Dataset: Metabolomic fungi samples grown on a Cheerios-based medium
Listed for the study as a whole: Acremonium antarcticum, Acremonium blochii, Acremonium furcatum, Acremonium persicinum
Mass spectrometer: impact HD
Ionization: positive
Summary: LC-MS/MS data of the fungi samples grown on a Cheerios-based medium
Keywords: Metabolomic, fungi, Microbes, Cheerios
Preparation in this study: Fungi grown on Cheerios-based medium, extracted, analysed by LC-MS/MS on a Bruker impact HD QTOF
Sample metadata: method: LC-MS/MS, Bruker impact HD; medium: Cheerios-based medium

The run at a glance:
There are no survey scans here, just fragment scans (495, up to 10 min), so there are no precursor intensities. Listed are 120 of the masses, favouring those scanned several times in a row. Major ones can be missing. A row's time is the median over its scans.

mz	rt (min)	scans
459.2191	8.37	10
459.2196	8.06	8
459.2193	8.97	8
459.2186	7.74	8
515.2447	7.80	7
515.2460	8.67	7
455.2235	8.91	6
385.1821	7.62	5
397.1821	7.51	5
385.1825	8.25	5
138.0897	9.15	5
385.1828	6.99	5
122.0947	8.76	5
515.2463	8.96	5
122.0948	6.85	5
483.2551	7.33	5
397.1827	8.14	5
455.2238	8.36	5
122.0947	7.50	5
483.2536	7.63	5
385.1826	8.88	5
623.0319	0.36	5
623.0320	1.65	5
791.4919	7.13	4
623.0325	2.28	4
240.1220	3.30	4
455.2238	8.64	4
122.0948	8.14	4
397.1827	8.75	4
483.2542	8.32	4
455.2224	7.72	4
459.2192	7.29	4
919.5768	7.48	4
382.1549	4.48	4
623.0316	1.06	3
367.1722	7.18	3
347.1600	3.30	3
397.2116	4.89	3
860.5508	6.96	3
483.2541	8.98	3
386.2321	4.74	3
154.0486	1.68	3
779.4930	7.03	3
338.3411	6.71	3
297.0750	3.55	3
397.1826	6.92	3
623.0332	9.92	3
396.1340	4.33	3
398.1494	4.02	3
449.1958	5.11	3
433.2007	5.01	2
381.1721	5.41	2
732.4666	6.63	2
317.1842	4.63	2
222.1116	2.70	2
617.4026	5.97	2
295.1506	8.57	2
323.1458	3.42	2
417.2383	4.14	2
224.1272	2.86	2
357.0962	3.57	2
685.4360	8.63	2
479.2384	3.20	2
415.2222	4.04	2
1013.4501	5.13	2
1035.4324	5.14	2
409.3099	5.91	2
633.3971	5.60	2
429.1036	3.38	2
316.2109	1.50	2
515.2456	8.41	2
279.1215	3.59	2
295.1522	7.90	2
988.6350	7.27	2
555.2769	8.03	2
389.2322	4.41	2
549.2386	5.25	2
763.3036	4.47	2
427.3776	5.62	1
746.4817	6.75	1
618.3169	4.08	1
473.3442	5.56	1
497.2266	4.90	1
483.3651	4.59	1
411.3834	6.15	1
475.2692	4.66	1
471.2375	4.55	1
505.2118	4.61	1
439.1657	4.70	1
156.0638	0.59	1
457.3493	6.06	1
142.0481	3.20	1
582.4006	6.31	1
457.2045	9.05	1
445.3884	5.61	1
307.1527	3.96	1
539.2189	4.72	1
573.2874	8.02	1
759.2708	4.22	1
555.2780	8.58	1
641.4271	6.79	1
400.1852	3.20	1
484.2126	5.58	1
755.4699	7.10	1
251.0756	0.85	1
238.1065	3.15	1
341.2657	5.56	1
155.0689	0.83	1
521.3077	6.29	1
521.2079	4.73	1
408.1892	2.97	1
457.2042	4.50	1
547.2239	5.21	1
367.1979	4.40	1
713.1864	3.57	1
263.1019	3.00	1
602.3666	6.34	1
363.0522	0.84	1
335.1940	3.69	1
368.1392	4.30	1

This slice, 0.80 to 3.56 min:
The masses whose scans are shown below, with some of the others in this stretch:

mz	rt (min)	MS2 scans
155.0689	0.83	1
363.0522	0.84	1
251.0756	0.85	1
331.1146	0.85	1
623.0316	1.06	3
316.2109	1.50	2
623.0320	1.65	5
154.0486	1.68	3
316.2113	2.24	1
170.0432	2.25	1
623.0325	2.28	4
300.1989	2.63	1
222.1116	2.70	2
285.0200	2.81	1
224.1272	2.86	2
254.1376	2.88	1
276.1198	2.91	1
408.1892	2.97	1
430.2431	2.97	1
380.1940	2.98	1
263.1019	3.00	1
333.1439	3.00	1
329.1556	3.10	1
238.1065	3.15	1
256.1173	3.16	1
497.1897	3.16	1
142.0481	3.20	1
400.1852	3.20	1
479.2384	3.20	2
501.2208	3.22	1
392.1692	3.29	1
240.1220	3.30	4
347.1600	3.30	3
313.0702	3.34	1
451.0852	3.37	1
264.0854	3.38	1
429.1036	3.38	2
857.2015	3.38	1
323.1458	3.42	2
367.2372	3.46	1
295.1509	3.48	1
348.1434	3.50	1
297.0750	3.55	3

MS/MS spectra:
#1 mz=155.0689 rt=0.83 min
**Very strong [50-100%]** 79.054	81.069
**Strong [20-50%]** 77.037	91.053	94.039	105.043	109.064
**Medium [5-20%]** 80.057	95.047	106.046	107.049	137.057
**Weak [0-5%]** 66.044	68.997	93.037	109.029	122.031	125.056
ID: Ion C8H11O3+, likely [M+H]+ of C8H10O3; structure open. (p = 0.99).
Ranked candidates for C8H10O3 [M+H]+:
6-hydroxy-3-(2-hydroxyethyl)cyclohexa-2,4-dien-1-one, O=C1C=C(CCO)C=CC1O (0.09)
Cc1oc(=O)ccc1CCO (in silico) (0.07)
none of these (0.84)
Peaks:
m/z 68.997 C3HO2+
m/z 79.054 C6H7+
m/z 81.069 C6H9+
m/z 91.053 C7H7+
m/z 109.064 C7H9O+

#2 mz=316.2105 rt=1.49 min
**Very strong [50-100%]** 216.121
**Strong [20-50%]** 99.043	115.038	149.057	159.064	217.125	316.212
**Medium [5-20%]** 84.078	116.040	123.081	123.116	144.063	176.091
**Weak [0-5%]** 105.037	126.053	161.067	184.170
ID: [M+H]+ of C16H29NO5; best candidate, uncertain: COC(=O)CCC(=O)OCCN1C(C)(C)CC(O)CC1(C)C. (p = 0.51).
Ranked candidates for C16H29NO5 [M+H]+:
COC(=O)CCC(=O)OCCN1C(C)(C)CC(O)CC1(C)C (0.51)
C=C(CC(=O)OC)OOCCN1C(C)(C)CC(O)CC1(C)C (0.06)
COC(=O)CCC(=O)OCCN1C(C)(C)CCC(O)C1(C)C (0.03)
none of these (0.40)
Peaks:
m/z 99.043 C5H7O2+
m/z 115.038 C5H7O3+
m/z 123.081 C8H11O+
m/z 123.116 C9H15+
m/z 159.064 C7H11O4+
m/z 176.091 C7H14NO4+
m/z 184.170 C11H22NO+
m/z 216.121 C10H18NO4+
m/z 316.212 C16H30NO5+ precursor

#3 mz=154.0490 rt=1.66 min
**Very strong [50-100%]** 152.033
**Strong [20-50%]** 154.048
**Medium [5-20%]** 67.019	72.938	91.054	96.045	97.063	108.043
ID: Ranked ion formulas (unconfirmed): C7H8NO3+ 0.79. If right, neutral C7H7NO3, [M+H]+. Assuming C7H8NO3+: assigned product ions: 96.045 C5H6NO+, 67.019 C4H3O+.

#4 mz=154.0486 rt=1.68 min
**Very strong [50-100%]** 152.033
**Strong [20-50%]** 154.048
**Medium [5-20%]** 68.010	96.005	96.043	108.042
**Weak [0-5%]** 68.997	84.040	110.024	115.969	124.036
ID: Ranked ion formulas (unconfirmed): C7H8NO3+ 0.57. If right, neutral C7H7NO3, [M+H]+.

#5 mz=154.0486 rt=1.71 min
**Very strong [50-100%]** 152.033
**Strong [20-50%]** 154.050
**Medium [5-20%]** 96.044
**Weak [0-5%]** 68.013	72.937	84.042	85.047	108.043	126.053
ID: Ranked ion formulas (unconfirmed): C7H8NO3+ 0.80. If right, neutral C7H7NO3, [M+H]+. Assuming C7H8NO3+: assigned product ions: 96.044 C5H6NO+, 68.013 C3H2NO+.

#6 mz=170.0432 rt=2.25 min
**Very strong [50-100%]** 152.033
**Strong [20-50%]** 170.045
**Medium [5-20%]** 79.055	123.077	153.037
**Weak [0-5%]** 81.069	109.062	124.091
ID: Neutral losses: H2O to 152.033.

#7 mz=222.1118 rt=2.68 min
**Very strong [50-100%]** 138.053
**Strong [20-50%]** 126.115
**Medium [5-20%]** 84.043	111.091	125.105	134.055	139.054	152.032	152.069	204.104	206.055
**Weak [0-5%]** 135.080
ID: Best ion formula, uncertain: C12H16NO3+. This scan alone may not settle the call. Much of the strong signal is not assigned to this ion.

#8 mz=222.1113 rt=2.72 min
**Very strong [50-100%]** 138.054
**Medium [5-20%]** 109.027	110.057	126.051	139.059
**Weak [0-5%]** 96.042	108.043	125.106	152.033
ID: Best ion formula, uncertain: C12H16NO3+. This scan alone may not settle the call. (p = 0.59).
Peaks:
m/z 109.027 C6H5O2+
m/z 138.054 C7H8NO2+
m/z 152.033 C7H6NO3+

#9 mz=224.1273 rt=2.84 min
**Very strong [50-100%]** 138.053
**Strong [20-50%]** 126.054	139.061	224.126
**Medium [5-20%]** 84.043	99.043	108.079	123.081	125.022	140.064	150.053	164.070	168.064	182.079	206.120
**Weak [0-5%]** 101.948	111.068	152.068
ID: Neutral losses: C3H6 to 182.079, C4H8 to 168.064. Small ions: 123.081 C8H11O+.

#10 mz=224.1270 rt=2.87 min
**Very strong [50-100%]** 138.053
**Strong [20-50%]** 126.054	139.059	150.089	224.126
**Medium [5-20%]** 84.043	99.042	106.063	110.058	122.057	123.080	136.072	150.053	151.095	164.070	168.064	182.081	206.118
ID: Ion formula C12H18NO3+; adduct and structure open. (p = 1.00).
Peaks:
m/z 84.043 C4H6NO+
m/z 123.080 C8H11O+
m/z 126.054 C6H8NO2+
m/z 138.053 C7H8NO2+
m/z 164.070 C9H10NO2+
m/z 168.064 C8H10NO3+
m/z 182.081 C9H12NO3+
m/z 206.118 C12H16NO2+
m/z 224.126 C12H18NO3+ precursor

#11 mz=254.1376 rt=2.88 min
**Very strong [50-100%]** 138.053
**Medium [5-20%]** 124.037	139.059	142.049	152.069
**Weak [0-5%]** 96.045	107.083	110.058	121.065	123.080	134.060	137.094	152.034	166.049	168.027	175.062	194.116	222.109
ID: Best ion formula, uncertain: C13H20NO4+. Much of the strong signal is not assigned to this ion.

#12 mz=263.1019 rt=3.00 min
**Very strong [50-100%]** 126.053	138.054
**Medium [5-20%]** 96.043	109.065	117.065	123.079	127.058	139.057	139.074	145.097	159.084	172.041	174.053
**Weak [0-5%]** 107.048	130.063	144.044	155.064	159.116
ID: Best ion formula, uncertain: C13H15N2O4+. Much of the strong signal is not assigned to this ion.

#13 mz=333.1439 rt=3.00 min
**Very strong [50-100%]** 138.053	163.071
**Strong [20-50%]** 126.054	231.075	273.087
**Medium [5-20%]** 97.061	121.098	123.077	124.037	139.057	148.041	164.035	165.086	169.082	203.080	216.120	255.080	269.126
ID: Ranked ion formulas (unconfirmed): C17H21N2O5+ 0.51. If right, neutral C17H20N2O5, [M+H]+. Assuming C17H21N2O5+: peaks explained: 273.087 C14H13N2O4+, 269.126 C16H17N2O2+, 231.075 C12H11N2O3+, 203.080 C11H11N2O2+, 169.082 C4H13N2O5+, 165.086 C5H13N2O4+, 163.071 C5H11N2O4+, 138.053 C7H8NO2+, 126.054 C6H8NO2+, 123.077 C3H11N2O3+, 121.098 C4H13N2O2+. Neutral losses: CH2O2 + H2O to 269.126.

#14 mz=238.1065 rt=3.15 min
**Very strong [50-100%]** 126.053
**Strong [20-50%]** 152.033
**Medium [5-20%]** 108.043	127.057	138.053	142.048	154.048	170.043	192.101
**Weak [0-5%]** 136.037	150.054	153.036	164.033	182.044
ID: Ion C12H16NO4+, likely [M+H]+ of C12H15NO4; structure open. (p = 0.95).
Ranked candidates for C12H15NO4 [M+H]+:
CC1=CC(=O)C2(OC2C(=O)CC(C)C)C(=O)N1 (0.28)
Isoflavipucine, Cc1cc2c(c(O)n1)OC(C(=O)CC(C)C)O2 (0.09)
Fruit rot toxin A, CCC(C)C(=O)C1OC12C(=O)C=C(C)N=C2O (0.04)
none of these (0.59)
Peaks:
m/z 108.043 C6H6NO+
m/z 126.053 C6H8NO2+
m/z 142.048 C6H8NO3+
m/z 152.033 C7H6NO3+
m/z 154.048 C7H8NO3+
m/z 170.043 C7H8NO4+
m/z 192.101 C11H14NO2+

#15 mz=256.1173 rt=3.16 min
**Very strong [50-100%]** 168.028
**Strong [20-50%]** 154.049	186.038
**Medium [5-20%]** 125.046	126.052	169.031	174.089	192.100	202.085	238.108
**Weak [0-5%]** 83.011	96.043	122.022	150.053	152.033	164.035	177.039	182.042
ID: Ion C12H18NO5+, likely [M+H]+ of C12H17NO5; structure open. (p = 0.95).
Peaks:
m/z 152.033 C7H6NO3+
m/z 154.049 C7H8NO3+
m/z 168.028 C7H6NO4+
m/z 186.038 C7H8NO5+
m/z 192.100 C11H14NO2+
m/z 202.085 C12H12NO2+
m/z 238.108 C12H16NO4+

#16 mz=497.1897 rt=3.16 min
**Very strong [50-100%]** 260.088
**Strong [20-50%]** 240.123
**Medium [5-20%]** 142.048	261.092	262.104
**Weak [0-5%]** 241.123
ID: Elutes with scan 14, and together they fit one molecule, C12H15NO4, as [M+H]+ there and [2M+Na]+ here. The ion is then C24H30N2NaO8+.
Peaks:
m/z 142.048 C4H9NNaO3+
m/z 240.123 C12H18NO4+
m/z 260.088 C12H15NNaO4+
m/z 262.104 C12H17NNaO4+

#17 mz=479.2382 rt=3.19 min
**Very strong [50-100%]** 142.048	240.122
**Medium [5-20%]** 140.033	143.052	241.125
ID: [2M+H]+ of C12H17NO4; best candidate, uncertain: Dihydroisoflavipucine, Cc1cc2c(c(=O)[nH]1)OC(C(O)CC(C)C)O2. (p = 0.57). Class: Pyridines and derivatives. Another ion of the same compound would help confirm this.
Peaks:
m/z 140.033 C6H6NO3+
m/z 142.048 C6H8NO3+
m/z 240.122 C12H18NO4+

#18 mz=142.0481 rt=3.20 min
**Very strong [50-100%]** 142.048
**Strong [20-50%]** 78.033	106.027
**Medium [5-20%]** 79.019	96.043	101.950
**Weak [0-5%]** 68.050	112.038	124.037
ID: Neutral losses: H2O to 124.037, CH2O to 112.038, 2 H2O to 106.027, CH2O2 to 96.043.

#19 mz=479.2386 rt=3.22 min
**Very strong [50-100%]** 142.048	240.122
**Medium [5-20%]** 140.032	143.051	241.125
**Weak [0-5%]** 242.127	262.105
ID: Ion formula C24H35N2O8+; adduct and structure open. Another ion of the same compound would help confirm this.

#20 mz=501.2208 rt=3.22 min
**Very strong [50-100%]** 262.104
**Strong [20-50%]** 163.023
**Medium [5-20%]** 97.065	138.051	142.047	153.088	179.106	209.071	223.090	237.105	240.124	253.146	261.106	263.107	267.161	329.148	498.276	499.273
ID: Comes out with scan 17, and the two masses fit one molecule, C12H17NO4, as [2M+H]+ there and [2M+Na]+ here. [2M+Na]+ of C12H17NO4; best candidate, uncertain: Dihydroisoflavipucine, Cc1cc2c(c(=O)[nH]1)OC(C(O)CC(C)C)O2. (p = 0.59). Class: Pyridines and derivatives. Another ion of the same compound would help confirm this.
Peaks:
m/z 97.065 C6H9O+
m/z 142.047 C4H9NNaO3+
m/z 163.023 C5H7O6+
m/z 179.106 C11H15O2+
m/z 223.090 C7H15N2O6+
m/z 240.124 C12H18NO4+
m/z 262.104 C12H17NNaO4+

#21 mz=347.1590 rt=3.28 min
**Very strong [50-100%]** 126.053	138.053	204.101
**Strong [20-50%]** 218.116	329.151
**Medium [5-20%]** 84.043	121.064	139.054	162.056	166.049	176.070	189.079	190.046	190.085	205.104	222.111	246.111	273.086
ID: Ion C18H23N2O5+, likely [M+H]+ of C18H22N2O5; structure open. (p = 0.84).
Peaks:
m/z 84.043 C4H6NO+
m/z 121.064 C8H9O+
m/z 162.056 C9H8NO2+
m/z 166.049 C8H8NO3+
m/z 176.070 C10H10NO2+
m/z 190.085 C11H12NO2+
m/z 204.101 C12H14NO2+
m/z 218.116 C13H16NO2+
m/z 222.111 C12H16NO3+
m/z 246.111 C14H16NO3+
m/z 273.086 C14H13N2O4+
m/z 329.151 C18H21N2O4+

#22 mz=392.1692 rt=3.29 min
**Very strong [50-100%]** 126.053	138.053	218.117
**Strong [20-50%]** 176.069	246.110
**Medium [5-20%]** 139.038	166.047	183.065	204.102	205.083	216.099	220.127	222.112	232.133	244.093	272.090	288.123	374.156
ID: Ion C20H26NO7+, likely [M+H]+ of C20H25NO7; structure open. (p = 0.71).
Peaks:
m/z 139.038 C7H7O3+
m/z 183.065 C9H11O4+
m/z 204.102 C12H14NO2+
m/z 218.117 C13H16NO2+
m/z 222.112 C12H16NO3+
m/z 232.133 C14H18NO2+
m/z 246.110 C14H16NO3+
m/z 272.090 C15H14NO4+
m/z 288.123 C16H18NO4+
m/z 374.156 C20H24NO6+

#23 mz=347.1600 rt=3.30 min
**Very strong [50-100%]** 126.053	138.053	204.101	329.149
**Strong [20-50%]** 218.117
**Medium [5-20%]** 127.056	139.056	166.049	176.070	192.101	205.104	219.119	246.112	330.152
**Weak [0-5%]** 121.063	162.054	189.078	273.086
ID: Ion C18H23N2O5+, likely [M+H]+ of C18H22N2O5; structure open. (p = 0.84).
Peaks:
m/z 126.053 C6H8NO2+
m/z 138.053 C7H8NO2+
m/z 162.054 C9H8NO2+
m/z 166.049 C8H8NO3+
m/z 176.070 C10H10NO2+
m/z 192.101 C11H14NO2+
m/z 204.101 C12H14NO2+
m/z 218.117 C13H16NO2+
m/z 246.112 C14H16NO3+
m/z 329.149 C18H21N2O4+

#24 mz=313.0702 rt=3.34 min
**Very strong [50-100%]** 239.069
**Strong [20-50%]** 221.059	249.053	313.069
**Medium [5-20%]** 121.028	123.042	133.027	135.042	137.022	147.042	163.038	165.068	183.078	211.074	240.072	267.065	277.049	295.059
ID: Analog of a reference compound (O=C1OC(=Cc2ccc(O)cc2)C(=O)C1c1ccc(O)cc1); mass difference +15.9949, +O. Likely C17H12O6, observed as [M+H]+. Suggests an extra oxygen (hydroxylated or oxidized form). The scaffold is a hypothesis.
Peaks:
m/z 121.028 C7H5O2+
m/z 137.022 C7H5O3+
m/z 147.042 C9H7O2+
m/z 163.038 C9H7O3+
m/z 211.074 C14H11O2+
m/z 221.059 C15H9O2+
m/z 239.069 C15H11O3+
m/z 249.053 C16H9O3+
m/z 267.065 C16H11O4+
m/z 277.049 C17H9O4+
m/z 295.059 C17H11O5+
m/z 313.069 C17H13O6+ precursor

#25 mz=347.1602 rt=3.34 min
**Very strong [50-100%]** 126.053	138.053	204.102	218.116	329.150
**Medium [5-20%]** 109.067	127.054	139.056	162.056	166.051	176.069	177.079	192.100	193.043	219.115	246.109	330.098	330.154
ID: Ion C18H23N2O5+, likely [M+H]+ of C18H22N2O5; structure open. (p = 0.83).
Peaks:
m/z 138.053 C7H8NO2+
m/z 176.069 C10H10NO2+
m/z 192.100 C11H14NO2+
m/z 204.102 C12H14NO2+
m/z 218.116 C13H16NO2+
m/z 219.115 C17H15+
m/z 329.150 C18H21N2O4+

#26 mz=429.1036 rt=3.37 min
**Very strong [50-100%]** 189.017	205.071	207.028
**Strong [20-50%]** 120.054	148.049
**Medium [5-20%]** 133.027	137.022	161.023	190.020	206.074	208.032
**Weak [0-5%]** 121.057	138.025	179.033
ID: Ranked ion formulas (unconfirmed): C19H17N4O8+ 0.30.

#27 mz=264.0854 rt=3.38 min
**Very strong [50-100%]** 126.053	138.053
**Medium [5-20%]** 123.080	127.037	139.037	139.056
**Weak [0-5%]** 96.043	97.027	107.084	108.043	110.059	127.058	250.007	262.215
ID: Ion formula C13H14NO5+; adduct and structure open.

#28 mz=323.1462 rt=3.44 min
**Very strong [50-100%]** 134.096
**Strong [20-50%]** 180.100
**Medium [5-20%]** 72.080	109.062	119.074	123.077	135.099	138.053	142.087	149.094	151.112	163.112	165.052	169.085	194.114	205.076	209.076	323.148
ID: Best ion formula, uncertain: C17H23O6+. This scan alone may not settle the call. Much of the strong signal is not assigned to this ion.

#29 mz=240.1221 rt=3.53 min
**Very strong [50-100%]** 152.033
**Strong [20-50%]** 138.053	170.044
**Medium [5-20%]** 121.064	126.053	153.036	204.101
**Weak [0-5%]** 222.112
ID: Ion C12H18NO4+, likely [M+H]+ of C12H17NO4; structure open. (p = 0.98).
Peaks:
m/z 121.064 C8H9O+
m/z 138.053 C7H8NO2+
m/z 152.033 C7H6NO3+
m/z 170.044 C7H8NO4+
m/z 204.101 C12H14NO2+

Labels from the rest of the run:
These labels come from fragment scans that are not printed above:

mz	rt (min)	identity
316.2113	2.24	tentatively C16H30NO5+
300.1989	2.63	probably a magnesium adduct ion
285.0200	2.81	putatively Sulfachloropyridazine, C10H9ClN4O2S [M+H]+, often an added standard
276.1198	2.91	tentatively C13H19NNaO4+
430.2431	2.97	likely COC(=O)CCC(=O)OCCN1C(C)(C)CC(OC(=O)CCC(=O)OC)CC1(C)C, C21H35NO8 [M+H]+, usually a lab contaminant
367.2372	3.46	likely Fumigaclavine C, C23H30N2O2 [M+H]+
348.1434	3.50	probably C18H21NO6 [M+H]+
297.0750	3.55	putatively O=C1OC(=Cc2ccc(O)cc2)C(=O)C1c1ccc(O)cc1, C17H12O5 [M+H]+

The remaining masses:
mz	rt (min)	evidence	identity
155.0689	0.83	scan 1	probably C8H10O3 [M+H]+
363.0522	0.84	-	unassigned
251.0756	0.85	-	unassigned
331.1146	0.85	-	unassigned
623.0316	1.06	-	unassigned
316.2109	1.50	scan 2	tentatively COC(=O)CCC(=O)OCCN1C(C)(C)CC(O)CC1(C)C, C16H29NO5 [M+H]+, usually a lab contaminant
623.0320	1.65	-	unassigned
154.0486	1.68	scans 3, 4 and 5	unassigned
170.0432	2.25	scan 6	unassigned
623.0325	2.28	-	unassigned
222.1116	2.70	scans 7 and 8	tentatively C12H16NO3+ (the spectrum may be mixed)
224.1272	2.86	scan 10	C12H18NO3+
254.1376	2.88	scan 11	tentatively C13H20NO4+ (the spectrum may be mixed)
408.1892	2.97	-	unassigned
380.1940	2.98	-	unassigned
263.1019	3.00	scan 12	tentatively C13H15N2O4+ (the spectrum may be mixed)
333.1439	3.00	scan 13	unassigned
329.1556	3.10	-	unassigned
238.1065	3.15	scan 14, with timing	probably [M+H-H2O]+ of the molecule that gives 256.1173 (C12H17NO5)
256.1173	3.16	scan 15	probably C12H17NO5 [M+H]+
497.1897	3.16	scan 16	probably C12H15NO4 [2M+Na]+
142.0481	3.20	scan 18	unassigned
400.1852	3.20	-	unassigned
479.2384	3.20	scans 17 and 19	tentatively Dihydroisoflavipucine, C12H17NO4 [2M+H]+
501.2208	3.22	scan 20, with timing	probably [2M+Na]+ of the molecule that gives 479.2384 (tentatively Dihydroisoflavipucine)
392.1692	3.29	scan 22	probably C20H25NO7 [M+H]+
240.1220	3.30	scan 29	probably C12H17NO4 [M+H]+
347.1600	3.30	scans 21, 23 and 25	probably C18H22N2O5 [M+H]+
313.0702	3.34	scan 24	probably C17H12O6 [M+H]+
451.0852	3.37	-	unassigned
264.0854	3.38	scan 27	probably C13H14NO5+
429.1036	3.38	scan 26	unassigned
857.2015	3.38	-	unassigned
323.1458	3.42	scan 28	tentatively C17H23O6+ (the spectrum may be mixed)
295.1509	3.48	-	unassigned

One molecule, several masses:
- At 3.16 min, 2 masses probably come from one molecule, C12H17NO5: 256.1173 [M+H]+ and 238.1065 [M+H-H2O]+.
- At 3.20 min, 2 masses probably come from one molecule, tentatively Dihydroisoflavipucine (C12H17NO4): 479.2384 [2M+H]+ and 501.2208 [2M+Na]+.